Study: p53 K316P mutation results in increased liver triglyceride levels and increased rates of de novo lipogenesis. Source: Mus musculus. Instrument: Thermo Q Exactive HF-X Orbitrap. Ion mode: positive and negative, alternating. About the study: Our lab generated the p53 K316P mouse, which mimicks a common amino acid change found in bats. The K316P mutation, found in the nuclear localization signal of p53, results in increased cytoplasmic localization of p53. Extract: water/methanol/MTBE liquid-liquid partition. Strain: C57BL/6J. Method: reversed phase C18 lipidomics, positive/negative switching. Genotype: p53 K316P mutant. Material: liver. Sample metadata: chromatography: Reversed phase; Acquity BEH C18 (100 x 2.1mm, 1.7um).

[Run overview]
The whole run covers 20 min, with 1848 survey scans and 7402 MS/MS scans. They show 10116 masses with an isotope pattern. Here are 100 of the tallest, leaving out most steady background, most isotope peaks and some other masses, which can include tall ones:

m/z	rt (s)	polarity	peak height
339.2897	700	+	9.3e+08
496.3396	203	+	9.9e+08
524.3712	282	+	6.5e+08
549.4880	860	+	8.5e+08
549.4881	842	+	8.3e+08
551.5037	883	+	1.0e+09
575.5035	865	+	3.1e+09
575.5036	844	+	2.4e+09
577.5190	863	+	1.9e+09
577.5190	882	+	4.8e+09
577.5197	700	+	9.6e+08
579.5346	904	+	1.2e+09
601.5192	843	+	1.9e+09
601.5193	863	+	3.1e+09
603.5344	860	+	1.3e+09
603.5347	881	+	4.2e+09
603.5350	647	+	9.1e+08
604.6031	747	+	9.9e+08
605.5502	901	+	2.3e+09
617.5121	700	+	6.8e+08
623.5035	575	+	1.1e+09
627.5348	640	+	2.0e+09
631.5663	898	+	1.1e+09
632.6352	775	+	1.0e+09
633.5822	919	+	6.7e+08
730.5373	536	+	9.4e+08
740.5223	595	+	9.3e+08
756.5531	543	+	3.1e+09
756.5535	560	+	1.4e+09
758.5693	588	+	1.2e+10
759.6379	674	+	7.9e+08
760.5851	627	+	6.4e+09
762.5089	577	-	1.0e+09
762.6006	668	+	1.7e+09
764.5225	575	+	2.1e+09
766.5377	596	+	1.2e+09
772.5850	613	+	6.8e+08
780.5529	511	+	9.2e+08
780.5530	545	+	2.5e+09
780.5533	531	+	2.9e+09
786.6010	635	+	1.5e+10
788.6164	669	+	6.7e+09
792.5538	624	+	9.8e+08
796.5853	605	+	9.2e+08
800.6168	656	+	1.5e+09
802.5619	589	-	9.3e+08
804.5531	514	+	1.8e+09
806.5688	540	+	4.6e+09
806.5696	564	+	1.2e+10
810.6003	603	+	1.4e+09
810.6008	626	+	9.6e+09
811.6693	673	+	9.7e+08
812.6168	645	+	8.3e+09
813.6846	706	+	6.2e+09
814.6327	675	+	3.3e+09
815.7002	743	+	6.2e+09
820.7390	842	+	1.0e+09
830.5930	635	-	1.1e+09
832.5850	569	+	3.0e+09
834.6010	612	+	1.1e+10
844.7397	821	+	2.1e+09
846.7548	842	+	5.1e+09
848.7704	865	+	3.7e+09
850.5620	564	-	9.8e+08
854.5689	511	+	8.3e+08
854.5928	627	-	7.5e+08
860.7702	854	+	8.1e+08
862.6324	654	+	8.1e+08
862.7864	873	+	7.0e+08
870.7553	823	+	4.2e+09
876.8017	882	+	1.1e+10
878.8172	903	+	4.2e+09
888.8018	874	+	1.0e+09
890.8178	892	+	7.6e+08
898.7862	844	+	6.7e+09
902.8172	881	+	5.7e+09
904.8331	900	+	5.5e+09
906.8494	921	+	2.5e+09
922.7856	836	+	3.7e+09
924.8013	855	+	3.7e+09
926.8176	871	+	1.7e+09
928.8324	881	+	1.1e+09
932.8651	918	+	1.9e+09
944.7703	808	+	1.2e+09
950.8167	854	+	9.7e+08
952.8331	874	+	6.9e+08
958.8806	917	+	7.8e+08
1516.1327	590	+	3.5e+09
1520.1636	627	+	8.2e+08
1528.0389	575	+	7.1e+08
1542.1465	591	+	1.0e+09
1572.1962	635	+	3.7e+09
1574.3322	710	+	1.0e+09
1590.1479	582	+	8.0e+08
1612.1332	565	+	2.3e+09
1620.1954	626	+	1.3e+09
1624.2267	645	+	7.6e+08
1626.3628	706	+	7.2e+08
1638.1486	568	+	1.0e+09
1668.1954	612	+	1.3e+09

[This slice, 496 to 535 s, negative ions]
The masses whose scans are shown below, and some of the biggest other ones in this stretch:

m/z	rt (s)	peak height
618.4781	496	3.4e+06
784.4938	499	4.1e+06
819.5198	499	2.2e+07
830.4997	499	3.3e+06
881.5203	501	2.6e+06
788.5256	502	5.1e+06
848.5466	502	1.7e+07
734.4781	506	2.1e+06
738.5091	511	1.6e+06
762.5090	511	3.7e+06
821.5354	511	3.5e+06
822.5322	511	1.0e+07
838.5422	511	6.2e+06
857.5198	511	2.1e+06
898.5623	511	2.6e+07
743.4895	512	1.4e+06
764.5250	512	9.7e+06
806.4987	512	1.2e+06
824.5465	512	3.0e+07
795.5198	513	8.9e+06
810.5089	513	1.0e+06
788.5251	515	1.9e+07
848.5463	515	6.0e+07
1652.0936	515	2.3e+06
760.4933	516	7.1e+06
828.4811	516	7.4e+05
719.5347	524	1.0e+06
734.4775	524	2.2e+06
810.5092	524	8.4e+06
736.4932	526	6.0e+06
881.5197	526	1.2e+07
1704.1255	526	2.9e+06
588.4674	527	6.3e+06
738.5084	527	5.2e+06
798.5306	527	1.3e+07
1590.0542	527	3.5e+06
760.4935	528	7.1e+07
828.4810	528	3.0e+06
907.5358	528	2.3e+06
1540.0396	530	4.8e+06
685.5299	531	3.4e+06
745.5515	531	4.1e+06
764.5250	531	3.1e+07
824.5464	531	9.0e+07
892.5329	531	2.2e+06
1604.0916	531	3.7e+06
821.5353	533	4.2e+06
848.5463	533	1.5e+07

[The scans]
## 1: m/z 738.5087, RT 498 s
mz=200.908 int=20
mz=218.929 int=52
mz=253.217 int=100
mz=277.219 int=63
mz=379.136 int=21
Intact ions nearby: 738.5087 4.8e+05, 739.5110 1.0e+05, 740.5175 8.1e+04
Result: Ion formula probably C41H73NO8P-.

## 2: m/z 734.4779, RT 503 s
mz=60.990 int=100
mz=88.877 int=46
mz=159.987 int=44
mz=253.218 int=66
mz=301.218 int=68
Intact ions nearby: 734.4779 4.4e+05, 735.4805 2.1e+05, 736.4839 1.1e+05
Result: Ion formula probably C41H69NO8P-.

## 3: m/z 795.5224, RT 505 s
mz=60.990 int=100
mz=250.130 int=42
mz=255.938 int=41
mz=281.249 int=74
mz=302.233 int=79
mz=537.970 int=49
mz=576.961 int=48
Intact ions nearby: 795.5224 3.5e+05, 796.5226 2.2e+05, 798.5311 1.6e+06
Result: Ion formula probably C44H76O10P-. A better scan would help confirm this. Some main peaks are unassigned, so the spectrum may be mixed.

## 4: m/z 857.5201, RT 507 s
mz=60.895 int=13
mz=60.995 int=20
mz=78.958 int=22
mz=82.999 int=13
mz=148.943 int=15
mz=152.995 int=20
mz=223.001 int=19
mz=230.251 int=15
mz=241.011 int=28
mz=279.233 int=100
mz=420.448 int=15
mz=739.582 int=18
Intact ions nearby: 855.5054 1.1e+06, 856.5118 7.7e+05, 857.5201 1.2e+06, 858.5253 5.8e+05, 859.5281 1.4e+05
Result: Lipid: PI 18:2_18:2 (C45H79O13P, [M-H]-). Chain lengths come from the fragments; sn-positions and double-bond positions are open.
Assigned peaks: 279.233 C18H31O2-

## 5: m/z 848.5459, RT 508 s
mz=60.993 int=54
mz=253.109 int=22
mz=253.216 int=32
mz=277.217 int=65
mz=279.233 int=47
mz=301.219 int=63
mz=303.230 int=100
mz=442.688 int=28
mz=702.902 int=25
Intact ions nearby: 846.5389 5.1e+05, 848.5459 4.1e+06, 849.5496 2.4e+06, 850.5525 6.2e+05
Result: Ion formula probably C47H79NO10P-. A better scan would help confirm this.

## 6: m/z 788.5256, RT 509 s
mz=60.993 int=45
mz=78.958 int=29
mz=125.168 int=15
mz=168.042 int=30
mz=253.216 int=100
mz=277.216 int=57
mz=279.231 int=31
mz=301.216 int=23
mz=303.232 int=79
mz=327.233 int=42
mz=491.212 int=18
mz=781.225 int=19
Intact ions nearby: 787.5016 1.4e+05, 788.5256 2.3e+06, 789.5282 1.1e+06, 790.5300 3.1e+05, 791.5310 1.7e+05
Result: Appears at about the same time as scan 5, and together they fit one molecule, C45H76NO8P, as [M+CH3COO]- there and [M-H]- here. The ion is then C45H75NO8P-.

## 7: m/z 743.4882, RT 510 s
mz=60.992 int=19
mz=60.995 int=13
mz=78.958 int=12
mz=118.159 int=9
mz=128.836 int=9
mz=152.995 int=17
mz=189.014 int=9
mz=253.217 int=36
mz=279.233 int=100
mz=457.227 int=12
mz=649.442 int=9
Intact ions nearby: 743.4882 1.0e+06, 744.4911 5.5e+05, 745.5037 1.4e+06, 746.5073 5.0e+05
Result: Fragments are those of a phosphatidylglycerol (or its isomer BMP). Mass fits PG 16:1_18:2, C40H73O10P, as [M-H]-. Double-bond positions are not determined.
Assigned peaks: 253.217 C16H29O2- | 279.233 C18H31O2-

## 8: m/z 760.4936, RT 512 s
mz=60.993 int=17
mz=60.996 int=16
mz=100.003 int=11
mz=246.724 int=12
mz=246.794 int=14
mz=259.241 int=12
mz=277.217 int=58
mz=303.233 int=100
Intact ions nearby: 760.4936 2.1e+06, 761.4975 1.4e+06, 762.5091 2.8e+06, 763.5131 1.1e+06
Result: Ion formula C43H71NO8P-; adduct and structure open. A better scan would help confirm this.

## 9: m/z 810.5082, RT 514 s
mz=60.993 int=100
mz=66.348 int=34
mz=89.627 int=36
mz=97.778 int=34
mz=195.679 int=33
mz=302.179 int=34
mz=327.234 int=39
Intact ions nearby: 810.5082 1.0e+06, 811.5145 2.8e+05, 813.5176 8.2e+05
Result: Comes out with scan 5, and the two masses fit one molecule, C45H76NO8P, as [M+CH3COO]- there and [M+Na-2H]- here. From this scan alone: Ion formula probably C47H73NO8P-.

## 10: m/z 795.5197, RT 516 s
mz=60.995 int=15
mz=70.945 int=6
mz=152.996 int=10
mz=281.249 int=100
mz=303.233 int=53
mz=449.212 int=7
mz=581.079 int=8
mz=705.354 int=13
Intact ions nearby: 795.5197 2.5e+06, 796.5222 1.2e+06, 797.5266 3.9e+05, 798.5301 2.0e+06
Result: Lipid: PG 18:1_20:4 (C44H77O10P, [M-H]-). Double-bond positions are not determined.
Assigned peaks: 152.996 C3H6O5P- | 281.249 C18H33O2- | 303.233 C20H31O2- | 449.212 C24H34O6P-

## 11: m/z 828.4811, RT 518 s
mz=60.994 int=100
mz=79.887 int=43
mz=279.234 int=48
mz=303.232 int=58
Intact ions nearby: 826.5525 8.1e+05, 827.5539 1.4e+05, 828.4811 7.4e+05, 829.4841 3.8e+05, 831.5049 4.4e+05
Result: Likely the lipid PE 38:7 (C43H72NO8P, [M-H+HCOONa]-). This ion alone may not settle the call.
Assigned peaks: 60.994 CHO3- | 279.234 C18H31O2- | 303.232 C18H32NaO2-

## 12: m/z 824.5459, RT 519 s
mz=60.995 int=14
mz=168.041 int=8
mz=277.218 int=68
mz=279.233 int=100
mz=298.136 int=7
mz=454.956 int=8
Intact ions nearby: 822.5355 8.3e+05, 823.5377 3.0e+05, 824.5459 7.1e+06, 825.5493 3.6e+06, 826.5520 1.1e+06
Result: Ion C45H79NO10P-, likely [M+HCOO]- of C44H78NO8P; structure open. Likely class: Glycerophospholipids.
Assigned peaks: 277.218 C18H29O2- | 279.233 C18H31O2-

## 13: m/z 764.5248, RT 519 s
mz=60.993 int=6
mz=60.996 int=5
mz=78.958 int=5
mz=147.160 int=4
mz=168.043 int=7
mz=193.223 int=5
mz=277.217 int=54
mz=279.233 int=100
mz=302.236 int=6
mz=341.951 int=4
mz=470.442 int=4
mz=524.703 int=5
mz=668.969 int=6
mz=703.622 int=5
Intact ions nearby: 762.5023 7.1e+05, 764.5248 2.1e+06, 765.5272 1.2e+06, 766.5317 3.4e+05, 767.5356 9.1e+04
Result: Ion formula C43H75NO8P-; adduct and structure open. This ion alone may not settle the call.

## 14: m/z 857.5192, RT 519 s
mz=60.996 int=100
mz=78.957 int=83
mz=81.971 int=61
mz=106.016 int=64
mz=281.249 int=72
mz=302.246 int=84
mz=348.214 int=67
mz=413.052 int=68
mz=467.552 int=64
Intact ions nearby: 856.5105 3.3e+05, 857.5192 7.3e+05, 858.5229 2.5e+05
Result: Ion formula probably C45H78O13P-. A better scan would help confirm this. Some main peaks are unassigned, so the spectrum may be mixed.

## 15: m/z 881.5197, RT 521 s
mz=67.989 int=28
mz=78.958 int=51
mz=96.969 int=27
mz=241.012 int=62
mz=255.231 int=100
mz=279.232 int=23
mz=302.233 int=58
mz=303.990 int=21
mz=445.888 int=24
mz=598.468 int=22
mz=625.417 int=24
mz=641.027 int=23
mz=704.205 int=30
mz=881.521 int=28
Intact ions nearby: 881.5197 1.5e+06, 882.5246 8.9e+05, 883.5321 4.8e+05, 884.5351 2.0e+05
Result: Ion formula probably C47H78O13P-. A better scan would help confirm this.

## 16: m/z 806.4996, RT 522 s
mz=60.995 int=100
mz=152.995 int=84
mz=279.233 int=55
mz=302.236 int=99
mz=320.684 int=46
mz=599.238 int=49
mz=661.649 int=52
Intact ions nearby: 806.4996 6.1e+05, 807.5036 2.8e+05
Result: Ion formula probably C44H73NO10P-. A better scan would help confirm this. Some main peaks are unassigned, so the spectrum may be mixed.

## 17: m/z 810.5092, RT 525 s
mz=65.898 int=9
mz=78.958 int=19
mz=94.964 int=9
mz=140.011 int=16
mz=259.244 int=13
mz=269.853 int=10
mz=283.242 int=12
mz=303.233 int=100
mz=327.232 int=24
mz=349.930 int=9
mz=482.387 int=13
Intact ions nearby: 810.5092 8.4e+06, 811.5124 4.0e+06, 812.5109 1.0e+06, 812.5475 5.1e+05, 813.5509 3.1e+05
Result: PE 20:4_22:6, C47H74NO8P, [M-H]-; phosphatidylethanolamine by its class-specific fragments.
Assigned peaks: 140.011 C6H4O4-• | 259.244 C19H31- | 327.232 C15H36O5P- | 482.387 C28H52NO5-

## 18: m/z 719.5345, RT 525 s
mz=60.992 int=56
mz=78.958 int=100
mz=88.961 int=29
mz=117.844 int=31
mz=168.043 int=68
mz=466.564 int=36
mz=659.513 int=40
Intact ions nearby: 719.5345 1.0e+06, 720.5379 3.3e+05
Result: Fragments are those of a sphingomyelin. Mass fits SM 32:1;O2, C37H75N2O6P, as [M+HCOO]-. Only the total of carbons and double bonds is known.
Assigned peaks: 168.043 C4H11NO4P-

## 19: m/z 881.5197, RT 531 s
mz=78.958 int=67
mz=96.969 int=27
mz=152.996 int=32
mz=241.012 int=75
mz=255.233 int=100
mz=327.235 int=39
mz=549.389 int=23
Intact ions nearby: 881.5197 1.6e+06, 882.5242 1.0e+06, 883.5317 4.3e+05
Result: [M-H]- of PI 16:0_22:6, C47H79O13P (rule-based lipid annotation). Chain lengths come from the fragments; sn-positions and double-bond positions are open.
Assigned peaks: 152.996 C3H6O5P- | 327.235 C22H31O2-

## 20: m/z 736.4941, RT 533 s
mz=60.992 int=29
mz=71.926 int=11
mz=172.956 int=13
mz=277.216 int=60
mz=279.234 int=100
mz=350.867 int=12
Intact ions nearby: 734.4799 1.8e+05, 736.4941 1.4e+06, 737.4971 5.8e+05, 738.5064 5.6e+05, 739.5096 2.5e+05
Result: Ion formula probably C41H71NO8P-. A better scan would help confirm this.

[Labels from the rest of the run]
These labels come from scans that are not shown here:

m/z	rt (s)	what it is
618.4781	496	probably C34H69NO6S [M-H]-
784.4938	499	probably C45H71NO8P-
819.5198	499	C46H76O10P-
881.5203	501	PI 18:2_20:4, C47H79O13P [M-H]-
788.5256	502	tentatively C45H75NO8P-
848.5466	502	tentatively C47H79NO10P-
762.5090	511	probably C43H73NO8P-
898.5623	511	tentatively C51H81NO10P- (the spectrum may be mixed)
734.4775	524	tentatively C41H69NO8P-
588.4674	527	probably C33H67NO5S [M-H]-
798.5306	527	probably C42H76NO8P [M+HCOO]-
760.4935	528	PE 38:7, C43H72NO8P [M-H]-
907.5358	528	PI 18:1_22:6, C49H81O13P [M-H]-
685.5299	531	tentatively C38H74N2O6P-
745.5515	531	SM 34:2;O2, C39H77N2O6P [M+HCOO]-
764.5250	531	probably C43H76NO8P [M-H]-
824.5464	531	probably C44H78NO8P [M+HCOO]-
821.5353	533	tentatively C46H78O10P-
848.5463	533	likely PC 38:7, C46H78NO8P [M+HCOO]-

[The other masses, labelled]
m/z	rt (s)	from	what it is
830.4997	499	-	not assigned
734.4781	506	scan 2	tentatively C41H69NO8P-
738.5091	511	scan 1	tentatively C41H73NO8P-
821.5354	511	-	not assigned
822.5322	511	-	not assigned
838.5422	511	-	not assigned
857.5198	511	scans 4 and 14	PI 18:2_18:2, C45H79O13P [M-H]-
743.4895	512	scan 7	PG 16:1_18:2 or its isomer BMP, C40H73O10P [M-H]-
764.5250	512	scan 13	probably C43H75NO8P-
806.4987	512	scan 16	tentatively C44H73NO10P- (the spectrum may be mixed)
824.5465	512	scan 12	probably C44H78NO8P [M+HCOO]-
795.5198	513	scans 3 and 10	PG 18:1_20:4 or its isomer BMP, C44H77O10P [M-H]-
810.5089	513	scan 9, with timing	tentatively C47H73NO8P-, though it may just be [M+Na-2H]- of the molecule that gives 848.5463 (tentatively C45H76NO8P)
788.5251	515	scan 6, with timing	probably [M-H]- of the molecule that gives 848.5463 (tentatively C45H76NO8P)
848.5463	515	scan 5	tentatively C47H79NO10P-, which with 788.5251 fits [M+CH3COO]- of C45H76NO8P
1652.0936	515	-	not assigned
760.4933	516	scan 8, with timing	probably [M-H]- of the molecule that gives 828.4811 (likely PE 38:7)
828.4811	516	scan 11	likely PE 38:7, C43H72NO8P [M-H+HCOONa]-
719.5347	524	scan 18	SM 32:1;O2, C37H75N2O6P [M+HCOO]-
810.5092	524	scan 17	PE 20:4_22:6, C47H74NO8P [M-H]-
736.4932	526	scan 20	tentatively C41H71NO8P-
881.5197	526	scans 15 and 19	PI 16:0_22:6, C47H79O13P [M-H]-
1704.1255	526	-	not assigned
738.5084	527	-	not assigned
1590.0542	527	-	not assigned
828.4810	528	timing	probably [M-H+HCOONa]- of the molecule that gives 760.4935 (PE 38:7)
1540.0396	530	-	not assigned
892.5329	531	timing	probably [M+HCOO+HCOONa]- of the molecule that gives 824.5464 (C44H78NO8P)
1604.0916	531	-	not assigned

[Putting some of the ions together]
- At 515 s, 2 masses probably come from one molecule, C45H76NO8P: 848.5463 [M+CH3COO]- and 788.5251 [M-H]-.
- At 516 s, 2 masses probably come from one molecule, likely PE 38:7 (C43H72NO8P): 828.4811 [M-H+HCOONa]- and 760.4933 [M-H]-.
- At 528 s, 2 masses probably come from one molecule, PE 38:7 (C43H72NO8P): 760.4935 [M-H]- and 828.4810 [M-H+HCOONa]-.
- At 531 s, 2 masses probably come from one molecule, C44H78NO8P: 824.5464 [M+HCOO]- and 892.5329 [M+HCOO+HCOONa]-.